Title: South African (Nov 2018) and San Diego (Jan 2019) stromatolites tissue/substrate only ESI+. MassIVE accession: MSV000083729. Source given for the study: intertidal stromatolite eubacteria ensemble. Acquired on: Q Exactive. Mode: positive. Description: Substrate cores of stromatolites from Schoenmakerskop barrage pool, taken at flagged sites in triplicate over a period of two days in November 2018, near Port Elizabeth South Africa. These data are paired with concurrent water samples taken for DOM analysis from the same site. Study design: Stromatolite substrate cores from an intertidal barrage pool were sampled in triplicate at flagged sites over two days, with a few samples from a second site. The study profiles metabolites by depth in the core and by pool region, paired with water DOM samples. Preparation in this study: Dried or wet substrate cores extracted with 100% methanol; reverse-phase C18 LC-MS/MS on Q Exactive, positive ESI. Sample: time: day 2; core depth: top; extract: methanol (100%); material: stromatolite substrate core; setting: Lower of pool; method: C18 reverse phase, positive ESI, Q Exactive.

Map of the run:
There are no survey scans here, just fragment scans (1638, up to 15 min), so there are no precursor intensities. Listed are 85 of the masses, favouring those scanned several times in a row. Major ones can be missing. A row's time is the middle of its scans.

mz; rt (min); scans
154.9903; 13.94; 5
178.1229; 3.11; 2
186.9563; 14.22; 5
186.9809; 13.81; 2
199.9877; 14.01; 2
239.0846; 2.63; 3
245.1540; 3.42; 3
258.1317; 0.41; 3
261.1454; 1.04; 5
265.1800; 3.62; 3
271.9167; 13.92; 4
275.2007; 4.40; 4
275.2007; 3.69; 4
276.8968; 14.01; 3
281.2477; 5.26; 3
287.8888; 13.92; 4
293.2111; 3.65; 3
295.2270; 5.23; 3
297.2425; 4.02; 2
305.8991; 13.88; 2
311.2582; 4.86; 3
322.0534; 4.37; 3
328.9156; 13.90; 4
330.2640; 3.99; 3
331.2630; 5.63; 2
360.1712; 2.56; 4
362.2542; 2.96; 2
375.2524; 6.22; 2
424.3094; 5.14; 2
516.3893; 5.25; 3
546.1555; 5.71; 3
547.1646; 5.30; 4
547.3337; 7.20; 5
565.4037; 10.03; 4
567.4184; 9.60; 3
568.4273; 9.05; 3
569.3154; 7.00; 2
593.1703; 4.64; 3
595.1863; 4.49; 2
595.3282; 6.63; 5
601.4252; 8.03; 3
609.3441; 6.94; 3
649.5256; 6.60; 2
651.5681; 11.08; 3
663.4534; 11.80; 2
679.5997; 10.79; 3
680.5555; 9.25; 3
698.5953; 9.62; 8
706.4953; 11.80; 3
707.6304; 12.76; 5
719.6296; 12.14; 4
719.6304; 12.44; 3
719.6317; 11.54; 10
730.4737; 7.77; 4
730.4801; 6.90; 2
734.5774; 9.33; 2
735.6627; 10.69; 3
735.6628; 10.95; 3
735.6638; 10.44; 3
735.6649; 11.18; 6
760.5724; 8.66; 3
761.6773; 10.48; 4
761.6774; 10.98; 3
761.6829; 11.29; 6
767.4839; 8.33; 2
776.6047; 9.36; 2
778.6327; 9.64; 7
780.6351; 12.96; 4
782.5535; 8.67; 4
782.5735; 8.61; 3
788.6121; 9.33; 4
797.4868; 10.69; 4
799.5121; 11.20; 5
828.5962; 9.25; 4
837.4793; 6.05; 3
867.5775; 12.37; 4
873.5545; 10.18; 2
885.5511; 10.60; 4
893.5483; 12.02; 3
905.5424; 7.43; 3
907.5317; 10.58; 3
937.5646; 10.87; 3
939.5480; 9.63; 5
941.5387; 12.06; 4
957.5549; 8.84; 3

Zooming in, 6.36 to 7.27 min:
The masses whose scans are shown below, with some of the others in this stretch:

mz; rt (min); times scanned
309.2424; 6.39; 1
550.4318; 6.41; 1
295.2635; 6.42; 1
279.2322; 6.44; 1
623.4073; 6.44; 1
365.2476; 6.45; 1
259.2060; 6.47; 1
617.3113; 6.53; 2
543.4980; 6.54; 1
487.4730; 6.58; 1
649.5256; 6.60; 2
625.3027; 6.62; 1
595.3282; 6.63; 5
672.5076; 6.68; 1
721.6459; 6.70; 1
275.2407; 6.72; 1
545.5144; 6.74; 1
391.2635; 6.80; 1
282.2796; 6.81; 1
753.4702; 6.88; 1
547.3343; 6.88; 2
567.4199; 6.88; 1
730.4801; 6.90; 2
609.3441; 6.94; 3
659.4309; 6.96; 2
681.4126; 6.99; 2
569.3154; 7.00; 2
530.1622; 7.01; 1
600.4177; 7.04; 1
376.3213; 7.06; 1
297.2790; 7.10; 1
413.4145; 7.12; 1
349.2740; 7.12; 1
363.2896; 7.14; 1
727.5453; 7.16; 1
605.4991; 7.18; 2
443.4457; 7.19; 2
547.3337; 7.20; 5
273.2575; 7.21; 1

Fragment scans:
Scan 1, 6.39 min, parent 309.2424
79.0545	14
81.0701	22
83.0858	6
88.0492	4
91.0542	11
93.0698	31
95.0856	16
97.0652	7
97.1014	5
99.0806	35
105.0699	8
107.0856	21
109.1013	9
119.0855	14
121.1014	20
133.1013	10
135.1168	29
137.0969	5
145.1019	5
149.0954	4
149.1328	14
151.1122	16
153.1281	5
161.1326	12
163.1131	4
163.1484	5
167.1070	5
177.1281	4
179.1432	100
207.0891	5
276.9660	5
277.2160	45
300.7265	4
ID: A weak lead: FA 18:3;O methyl ester, C19H32O3, [M+H]+.
Peak assignments: 277.2160 C18H29O2+ loss of CH4O; 179.1432 C12H19O+; 177.1281 C12H17O+; 167.1070 C10H15O2+; 163.1484 C12H19+; 161.1326 C12H17+; 153.1281 C10H17O+; 151.1122 C10H15O+; 149.1328 C11H17+; 149.0954 C10H13O+; 145.1019 C11H13+; 137.0969 C9H13O+; 135.1168 C10H15+; 133.1013 C10H13+; 121.1014 C9H13+; 119.0855 C9H11+; 109.1013 C8H13+; 107.0856 C8H11+; 105.0699 C8H9+; 99.0806 C6H11O+; 97.1014 C7H13+; 97.0652 C6H9O+; 95.0856 C7H11+; 93.0698 C7H9+; 91.0542 C7H7+; 83.0858 C6H11+; 81.0701 C6H9+; 79.0545 C6H7+

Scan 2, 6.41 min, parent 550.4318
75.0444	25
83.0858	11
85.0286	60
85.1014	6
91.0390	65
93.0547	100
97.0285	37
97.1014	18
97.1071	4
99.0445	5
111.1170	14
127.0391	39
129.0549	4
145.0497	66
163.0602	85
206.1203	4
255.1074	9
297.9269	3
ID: Ion C29H60NO8+, likely [M+NH4]+ of C29H56O8; structure open.
Peak assignments: 255.1074 C9H19O8+; 163.0602 C6H11O5+; 145.0497 C6H9O4+; 129.0549 C6H9O3+; 127.0391 C6H7O3+; 111.1170 C8H15+; 99.0445 C5H7O2+; 97.1014 C7H13+; 97.0285 C5H5O2+; 93.0547 C3H9O3+; 91.0390 C3H7O3+; 85.1014 C6H13+; 85.0286 C4H5O2+; 83.0858 C6H11+; 75.0444 C3H7O2+
Structure candidates for C29H56O8 [M+NH4]+, most likely first: 0.16 CC(=CCOCC(O)COC1OC(CO)C(O)C(O)C1O)CCCC(C)CCCC(C)CCCC(C)C (in silico); 0.04 CC(=CCOCC(CO)OC1OC(CO)C(O)C(O)C1O)CCCC(C)CCCC(C)CCCC(C)C (in silico); 0.80 something else

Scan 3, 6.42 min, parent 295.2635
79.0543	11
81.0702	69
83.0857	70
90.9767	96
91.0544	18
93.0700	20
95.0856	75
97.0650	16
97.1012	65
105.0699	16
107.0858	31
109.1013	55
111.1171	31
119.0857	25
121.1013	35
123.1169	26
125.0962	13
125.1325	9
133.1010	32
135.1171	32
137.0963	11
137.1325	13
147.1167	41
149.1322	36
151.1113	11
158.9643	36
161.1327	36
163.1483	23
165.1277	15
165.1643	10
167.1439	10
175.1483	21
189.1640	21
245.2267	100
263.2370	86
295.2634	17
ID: Ion C19H35O2+, likely [M+H]+ of C19H34O2; structure open. Likely class: Fatty Acyls.
Peak assignments: 295.2634 C19H35O2+ (precursor); 263.2370 C18H31O+ loss of CH4O; 245.2267 C18H29+; 167.1439 C11H19O+; 165.1643 C12H21+; 165.1277 C11H17O+; 163.1483 C12H19+; 161.1327 C12H17+; 151.1113 C10H15O+; 149.1322 C11H17+; 147.1167 C11H15+; 137.1325 C10H17+; 137.0963 C9H13O+; 135.1171 C10H15+; 133.1010 C10H13+; 125.1325 C9H17+; 125.0962 C8H13O+; 123.1169 C9H15+; 121.1013 C9H13+; 119.0857 C9H11+; 111.1171 C8H15+; 109.1013 C8H13+; 107.0858 C8H11+; 105.0699 C8H9+; 97.1012 C7H13+; 97.0650 C6H9O+; 95.0856 C7H11+; 93.0700 C7H9+; 91.0544 C7H7+; 83.0857 C6H11+; 81.0702 C6H9+; 79.0543 C6H7+

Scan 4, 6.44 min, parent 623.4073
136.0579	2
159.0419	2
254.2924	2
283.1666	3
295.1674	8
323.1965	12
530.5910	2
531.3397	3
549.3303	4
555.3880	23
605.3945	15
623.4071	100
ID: The ion is C40H56NaO4+. This scan alone may not settle the call.

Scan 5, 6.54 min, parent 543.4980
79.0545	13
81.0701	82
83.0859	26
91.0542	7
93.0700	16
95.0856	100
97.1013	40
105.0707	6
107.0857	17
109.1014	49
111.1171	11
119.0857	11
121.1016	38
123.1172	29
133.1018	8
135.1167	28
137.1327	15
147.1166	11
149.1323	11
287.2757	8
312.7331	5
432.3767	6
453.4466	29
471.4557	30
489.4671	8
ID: Ion C33H67O5+, likely [M+H]+ of C33H66O5; structure open.
Peak assignments: 489.4671 C33H61O2+ loss of 3 H2O; 471.4557 C33H59O+; 453.4466 C33H57+; 149.1323 C11H17+; 147.1166 C11H15+; 137.1327 C10H17+; 135.1167 C10H15+; 133.1018 C10H13+; 123.1172 C9H15+; 121.1016 C9H13+; 119.0857 C9H11+; 111.1171 C8H15+; 109.1014 C8H13+; 107.0857 C8H11+; 105.0707 C8H9+; 97.1013 C7H13+; 95.0856 C7H11+; 93.0700 C7H9+; 91.0542 C7H7+; 83.0859 C6H11+; 81.0701 C6H9+; 79.0545 C6H7+
Structure candidates for C33H66O5 [M+H]+, most likely first: 0.20 2-[2,2,3,3-tetrakis(2-hydroxyethyl)cyclotricosyl]ethanol, OCCC1CCCCCCCCCCCCCCCCCCCCC(CCO)(CCO)C1(CCO)CCO; 0.10 cyclotritriacontane-1,1,2,2,3-pentol, OC1CCCCCCCCCCCCCCCCCCCCCCCCCCCCCCC(O)(O)C1(O)O; 0.07 [2,2,3,3-tetrakis(hydroxymethyl)cyclooctacosyl]methanol, OCC1CCCCCCCCCCCCCCCCCCCCCCCCCC(CO)(CO)C1(CO)CO; 0.63 something else

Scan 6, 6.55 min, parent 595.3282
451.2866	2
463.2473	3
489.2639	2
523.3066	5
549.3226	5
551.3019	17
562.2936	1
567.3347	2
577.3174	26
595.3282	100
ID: Ion C36H43N4O4+, likely [M+H]+ of C36H42N4O4; structure open. Likely class: Tetrapyrroles and derivatives.
Peak assignments: 595.3282 C36H43N4O4+ (precursor); 577.3174 C36H41N4O3+ loss of H2O; 567.3347 C35H43N4O3+ loss of CO; 551.3019 C34H39N4O3+ loss of C2H4O; 549.3226 C35H41N4O2+ loss of CH2O2; 523.3066 C33H39N4O2+ loss of C3H4O2; 489.2639 C32H33N4O+; 463.2473 C27H33N3O4+•; 451.2866 C30H35N4+
Structure candidates for C36H42N4O4 [M+H]+, most likely first: 0.07 CCCC1=C(C)c2cc3[nH]c(c(C)c4nc(c5c6[nH]c(cc1n2)c(CC)c6C(O)=C5)C(CCC(=O)O)C4C)c(C)c3C(C)O; 0.03 CCC1=C(C)c2cc3[nH]c(c(C)c4nc(c5c6[nH]c(cc1n2)c(CC)c6C(=O)C5)C(CCC(=O)OC)C4C)c(C)c3C(C)O; 0.90 something else

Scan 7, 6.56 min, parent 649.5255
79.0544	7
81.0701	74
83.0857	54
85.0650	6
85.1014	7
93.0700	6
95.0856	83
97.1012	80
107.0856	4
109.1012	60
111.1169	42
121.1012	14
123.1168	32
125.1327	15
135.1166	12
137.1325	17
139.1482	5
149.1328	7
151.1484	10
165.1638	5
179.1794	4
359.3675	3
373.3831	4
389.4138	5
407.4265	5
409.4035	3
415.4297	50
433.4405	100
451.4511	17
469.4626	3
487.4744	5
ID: The ion is C36H73O9+. Likely class: Fatty Acyls.
Peak assignments: 451.4511 C30H59O2+; 165.1638 C12H21+; 151.1484 C11H19+; 149.1328 C11H17+; 139.1482 C10H19+; 137.1325 C10H17+; 135.1166 C10H15+; 125.1327 C9H17+; 123.1168 C9H15+; 121.1012 C9H13+; 111.1169 C8H15+; 109.1012 C8H13+; 107.0856 C8H11+; 97.1012 C7H13+; 95.0856 C7H11+; 93.0700 C7H9+; 85.1014 C6H13+; 85.0650 C5H9O+; 83.0857 C6H11+; 81.0701 C6H9+; 79.0544 C6H7+

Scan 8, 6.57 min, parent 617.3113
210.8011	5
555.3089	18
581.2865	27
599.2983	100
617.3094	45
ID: Ion C36H42N4NaO4+, likely [M+Na]+ of C36H42N4O4; structure open. Likely class: Tetrapyrroles and derivatives. This ion alone may not settle the call.
Peak assignments: 617.3094 C36H42N4NaO4+ (precursor); 599.2983 C36H40N4NaO3+ loss of H2O; 555.3089 C35H40N4NaO+ loss of CH2O3

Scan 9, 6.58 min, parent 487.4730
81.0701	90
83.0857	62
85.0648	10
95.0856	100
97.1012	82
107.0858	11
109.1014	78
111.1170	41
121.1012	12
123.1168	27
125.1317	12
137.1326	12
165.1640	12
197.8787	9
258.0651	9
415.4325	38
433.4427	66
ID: [M+H]+ of C30H62O4; a weak lead is triacontane-1,3,27,29-tetrol, CC(O)CC(O)CCCCCCCCCCCCCCCCCCCCCCCC(O)CCO or something close to it. Likely class: Fatty Acyls.
Peak assignments: 165.1640 C12H21+; 137.1326 C10H17+; 125.1317 C9H17+; 123.1168 C9H15+; 121.1012 C9H13+; 111.1170 C8H15+; 109.1014 C8H13+; 107.0858 C8H11+; 97.1012 C7H13+; 95.0856 C7H11+; 85.0648 C5H9O+; 83.0857 C6H11+; 81.0701 C6H9+
Structure candidates for C30H62O4 [M+H]+, most likely first: 0.14 triacontane-1,3,27,29-tetrol, CC(O)CC(O)CCCCCCCCCCCCCCCCCCCCCCCC(O)CCO; 0.86 something else

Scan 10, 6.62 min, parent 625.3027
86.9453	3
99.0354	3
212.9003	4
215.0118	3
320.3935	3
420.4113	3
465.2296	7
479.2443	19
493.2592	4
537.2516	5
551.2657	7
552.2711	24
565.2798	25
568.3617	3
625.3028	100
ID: Ion C36H41N4O6+, likely [M+H]+ of C36H40N4O6; structure open. Likely class: Tetrapyrroles and derivatives.
Peak assignments: 625.3028 C36H41N4O6+ (precursor); 565.2798 C34H37N4O4+ loss of C2H4O2; 552.2711 C33H36N4O4+•; 551.2657 C33H35N4O4+ loss of C3H6O2; 479.2443 C30H31N4O2+; 465.2296 C29H29N4O2+
Structure candidates for C36H40N4O6 [M+H]+, most likely first: 0.10 COC(=O)CCC1=C(C)c2cc3[nH]c(cc3C)cc3[nH]c(cc4nc(cc1n2)C(CCC(=O)OC)=C4C)c(CCC(=O)OC)c3C; 0.03 COC(=O)CCC1=C(C)c2cc3[nH]c(cc4[nH]c(cc5nc(cc1n2)C(CCC(=O)OC)=C5C)c(=C(C)O)c4C)c(=C(C)O)c3C; 0.87 something else

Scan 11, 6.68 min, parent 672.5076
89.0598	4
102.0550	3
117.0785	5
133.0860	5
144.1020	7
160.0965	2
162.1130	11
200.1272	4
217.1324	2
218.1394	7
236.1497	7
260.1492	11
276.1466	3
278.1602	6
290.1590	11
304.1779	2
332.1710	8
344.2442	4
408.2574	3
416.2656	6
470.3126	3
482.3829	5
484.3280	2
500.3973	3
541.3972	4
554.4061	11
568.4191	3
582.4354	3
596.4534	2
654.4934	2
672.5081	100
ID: Low-mass fragments fit 162.1130 C7H16NO3+, 160.0965 C7H14NO3+, 144.1020 C7H14NO2+, 133.0860 C6H13O3+, 102.0550 C4H8NO2+, 89.0598 C4H9O2+. Formula: undetermined. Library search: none.

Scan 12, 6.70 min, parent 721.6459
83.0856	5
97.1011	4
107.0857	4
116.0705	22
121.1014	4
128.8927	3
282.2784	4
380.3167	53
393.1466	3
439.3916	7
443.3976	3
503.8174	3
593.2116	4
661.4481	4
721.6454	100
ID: Tentative formulas, best first: C44H85N2O5+, score 0.76. Under C44H85N2O5+: peaks explained: 380.3167 C23H42NO3+, 282.2784 C18H36NO+, 121.1014 C9H13+, 116.0705 C5H10NO2+, 107.0857 C8H11+, 97.1011 C7H13+, 83.0856 C6H11+. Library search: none.

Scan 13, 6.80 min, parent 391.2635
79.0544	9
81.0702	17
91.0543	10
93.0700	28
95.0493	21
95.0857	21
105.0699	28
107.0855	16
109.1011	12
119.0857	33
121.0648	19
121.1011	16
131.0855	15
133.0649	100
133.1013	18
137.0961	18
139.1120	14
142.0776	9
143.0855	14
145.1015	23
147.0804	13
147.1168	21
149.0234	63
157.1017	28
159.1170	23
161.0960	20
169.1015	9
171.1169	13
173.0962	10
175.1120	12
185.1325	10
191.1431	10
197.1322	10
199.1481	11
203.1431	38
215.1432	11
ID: Ion formula probably C27H35O2+.
Peak assignments: 215.1432 C15H19O+; 203.1431 C14H19O+; 199.1481 C15H19+; 197.1322 C15H17+; 191.1431 C13H19O+; 185.1325 C14H17+; 175.1120 C12H15O+; 173.0962 C12H13O+; 171.1169 C13H15+; 169.1015 C13H13+; 161.0960 C11H13O+; 159.1170 C12H15+; 157.1017 C12H13+; 147.1168 C11H15+; 147.0804 C10H11O+; 145.1015 C11H13+; 143.0855 C11H11+; 139.1120 C9H15O+; 137.0961 C9H13O+; 133.1013 C10H13+; 133.0649 C9H9O+; 131.0855 C10H11+; 121.1011 C9H13+; 121.0648 C8H9O+; 119.0857 C9H11+; 109.1011 C8H13+; 107.0855 C8H11+; 105.0699 C8H9+; 95.0857 C7H11+; 95.0493 C6H7O+; 93.0700 C7H9+; 91.0543 C7H7+; 81.0702 C6H9+; 79.0544 C6H7+
Structure candidates for C27H34O2 [M+H]+, most likely first: 0.21 CC(C=CC=O)=CC=CC=C(C)C=CC=C(C)C=CC1=C(C)C(=O)CCC1(C)C (in silico); 0.79 something else

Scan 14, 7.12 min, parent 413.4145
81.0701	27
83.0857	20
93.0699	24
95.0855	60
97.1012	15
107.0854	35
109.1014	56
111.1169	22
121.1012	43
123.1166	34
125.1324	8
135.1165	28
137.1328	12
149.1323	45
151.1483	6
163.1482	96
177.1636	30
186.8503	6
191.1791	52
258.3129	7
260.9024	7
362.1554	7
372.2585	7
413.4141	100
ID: The ion is C30H53+.
Peak assignments: 413.4141 C30H53+ (precursor); 191.1791 C14H23+; 177.1636 C13H21+; 163.1482 C12H19+; 151.1483 C11H19+; 149.1323 C11H17+; 137.1328 C10H17+; 135.1165 C10H15+; 125.1324 C9H17+; 123.1166 C9H15+; 121.1012 C9H13+; 111.1169 C8H15+; 109.1014 C8H13+; 107.0854 C8H11+; 97.1012 C7H13+; 95.0855 C7H11+; 93.0699 C7H9+; 83.0857 C6H11+; 81.0701 C6H9+

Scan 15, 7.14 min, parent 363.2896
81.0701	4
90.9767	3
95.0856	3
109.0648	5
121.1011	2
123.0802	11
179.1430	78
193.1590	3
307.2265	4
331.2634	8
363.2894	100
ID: The ion is C23H39O3+. Likely class: Fatty Acyls.
Peak assignments: 363.2894 C23H39O3+ (precursor); 331.2634 C22H35O2+ loss of CH4O; 307.2265 C19H31O3+ loss of C4H8; 179.1430 C12H19O+; 123.0802 C8H11O+; 109.0648 C7H9O+; 81.0701 C6H9+

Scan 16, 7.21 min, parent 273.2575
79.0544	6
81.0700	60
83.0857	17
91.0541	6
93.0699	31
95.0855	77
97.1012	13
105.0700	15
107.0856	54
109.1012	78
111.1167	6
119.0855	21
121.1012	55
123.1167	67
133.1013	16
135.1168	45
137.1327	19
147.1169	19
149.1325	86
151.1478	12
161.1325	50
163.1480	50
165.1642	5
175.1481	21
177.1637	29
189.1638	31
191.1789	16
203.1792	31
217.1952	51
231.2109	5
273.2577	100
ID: The ion is C20H33+.
Peak assignments: 273.2577 C20H33+ (precursor); 231.2109 C17H27+ loss of C3H6; 217.1952 C16H25+ loss of C4H8; 203.1792 C15H23+ loss of C5H10; 191.1789 C14H23+ loss of C6H10; 189.1638 C14H21+ loss of C6H12; 177.1637 C13H21+ loss of C7H12; 175.1481 C13H19+ loss of C7H14; 165.1642 C12H21+; 163.1480 C12H19+; 161.1325 C12H17+; 151.1478 C11H19+; 149.1325 C11H17+; 147.1169 C11H15+; 137.1327 C10H17+; 135.1168 C10H15+; 133.1013 C10H13+; 123.1167 C9H15+; 121.1012 C9H13+; 119.0855 C9H11+; 111.1167 C8H15+; 109.1012 C8H13+; 107.0856 C8H11+; 105.0700 C8H9+; 97.1012 C7H13+; 95.0855 C7H11+; 93.0699 C7H9+; 91.0541 C7H7+; 83.0857 C6H11+; 81.0700 C6H9+; 79.0544 C6H7+

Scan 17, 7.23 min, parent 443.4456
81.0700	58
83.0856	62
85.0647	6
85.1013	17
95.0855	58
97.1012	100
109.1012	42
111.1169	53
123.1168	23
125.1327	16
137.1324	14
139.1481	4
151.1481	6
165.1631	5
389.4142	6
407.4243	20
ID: Ion C28H59O3+, likely [M+H]+ of C28H58O3; structure open. Likely class: Fatty Acyls.
Peak assignments: 407.4243 C28H55O+ loss of 2 H2O; 389.4142 C28H53+ loss of 3 H2O; 165.1631 C12H21+; 151.1481 C11H19+; 139.1481 C10H19+; 137.1324 C10H17+; 125.1327 C9H17+; 123.1168 C9H15+; 111.1169 C8H15+; 109.1012 C8H13+; 97.1012 C7H13+; 95.0855 C7H11+; 85.1013 C6H13+; 85.0647 C5H9O+; 83.0856 C6H11+; 81.0700 C6H9+
Structure candidates for C28H58O3 [M+H]+, most likely first: 0.17 octacosane-1,10,28-triol, OCCCCCCCCCCCCCCCCCCC(O)CCCCCCCCCO; 0.06 octacosane-1,3,27-triol, CC(O)CCCCCCCCCCCCCCCCCCCCCCCC(O)CCO; 0.77 something else

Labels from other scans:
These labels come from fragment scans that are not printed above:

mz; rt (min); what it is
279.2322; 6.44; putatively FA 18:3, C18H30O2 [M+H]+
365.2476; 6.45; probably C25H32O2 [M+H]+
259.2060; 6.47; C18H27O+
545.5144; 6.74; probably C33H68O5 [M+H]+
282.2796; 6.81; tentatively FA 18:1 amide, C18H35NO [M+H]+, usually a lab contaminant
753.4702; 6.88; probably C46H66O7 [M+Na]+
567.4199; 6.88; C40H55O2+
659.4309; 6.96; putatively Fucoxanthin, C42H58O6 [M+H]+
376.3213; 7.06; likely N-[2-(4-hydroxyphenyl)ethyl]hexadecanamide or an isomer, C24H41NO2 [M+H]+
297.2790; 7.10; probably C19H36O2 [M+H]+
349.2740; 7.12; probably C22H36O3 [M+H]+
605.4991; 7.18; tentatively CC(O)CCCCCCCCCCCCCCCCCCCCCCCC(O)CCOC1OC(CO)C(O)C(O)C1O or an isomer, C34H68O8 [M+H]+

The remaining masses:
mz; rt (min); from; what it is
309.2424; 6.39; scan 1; tentatively FA 18:3;O methyl ester, C19H32O3 [M+H]+
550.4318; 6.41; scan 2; probably C29H56O8 [M+NH4]+
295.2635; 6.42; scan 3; probably C19H34O2 [M+H]+
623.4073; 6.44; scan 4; probably C40H56NaO4+
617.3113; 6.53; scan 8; probably C36H42N4O4 [M+Na]+
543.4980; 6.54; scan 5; probably C33H66O5 [M+H]+
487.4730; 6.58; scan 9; tentatively triacontane-1,3,27,29-tetrol or an isomer, C30H62O4 [M+H]+
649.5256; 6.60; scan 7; C36H73O9+
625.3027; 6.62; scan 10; probably C36H40N4O6 [M+H]+
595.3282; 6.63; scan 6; probably C36H42N4O4 [M+H]+
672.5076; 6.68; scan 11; not assigned
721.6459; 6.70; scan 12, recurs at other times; not assigned (perhaps background, or a peak's tail)
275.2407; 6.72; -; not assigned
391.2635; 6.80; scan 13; tentatively C27H35O2+
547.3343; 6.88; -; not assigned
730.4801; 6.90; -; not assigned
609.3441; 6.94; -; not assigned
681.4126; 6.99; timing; probably [M+Na]+ of the molecule that gives 659.4309 (putatively Fucoxanthin)
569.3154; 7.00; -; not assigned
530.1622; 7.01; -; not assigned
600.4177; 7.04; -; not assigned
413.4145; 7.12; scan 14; C30H53+
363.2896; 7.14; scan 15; C23H39O3+
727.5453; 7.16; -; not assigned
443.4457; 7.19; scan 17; probably C28H58O3 [M+H]+
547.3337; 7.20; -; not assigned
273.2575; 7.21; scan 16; C20H33+

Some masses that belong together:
- At 6.96 min, 2 masses probably come from one molecule, putatively Fucoxanthin (C42H58O6): 659.4309 [M+H]+ and 681.4126 [M+Na]+.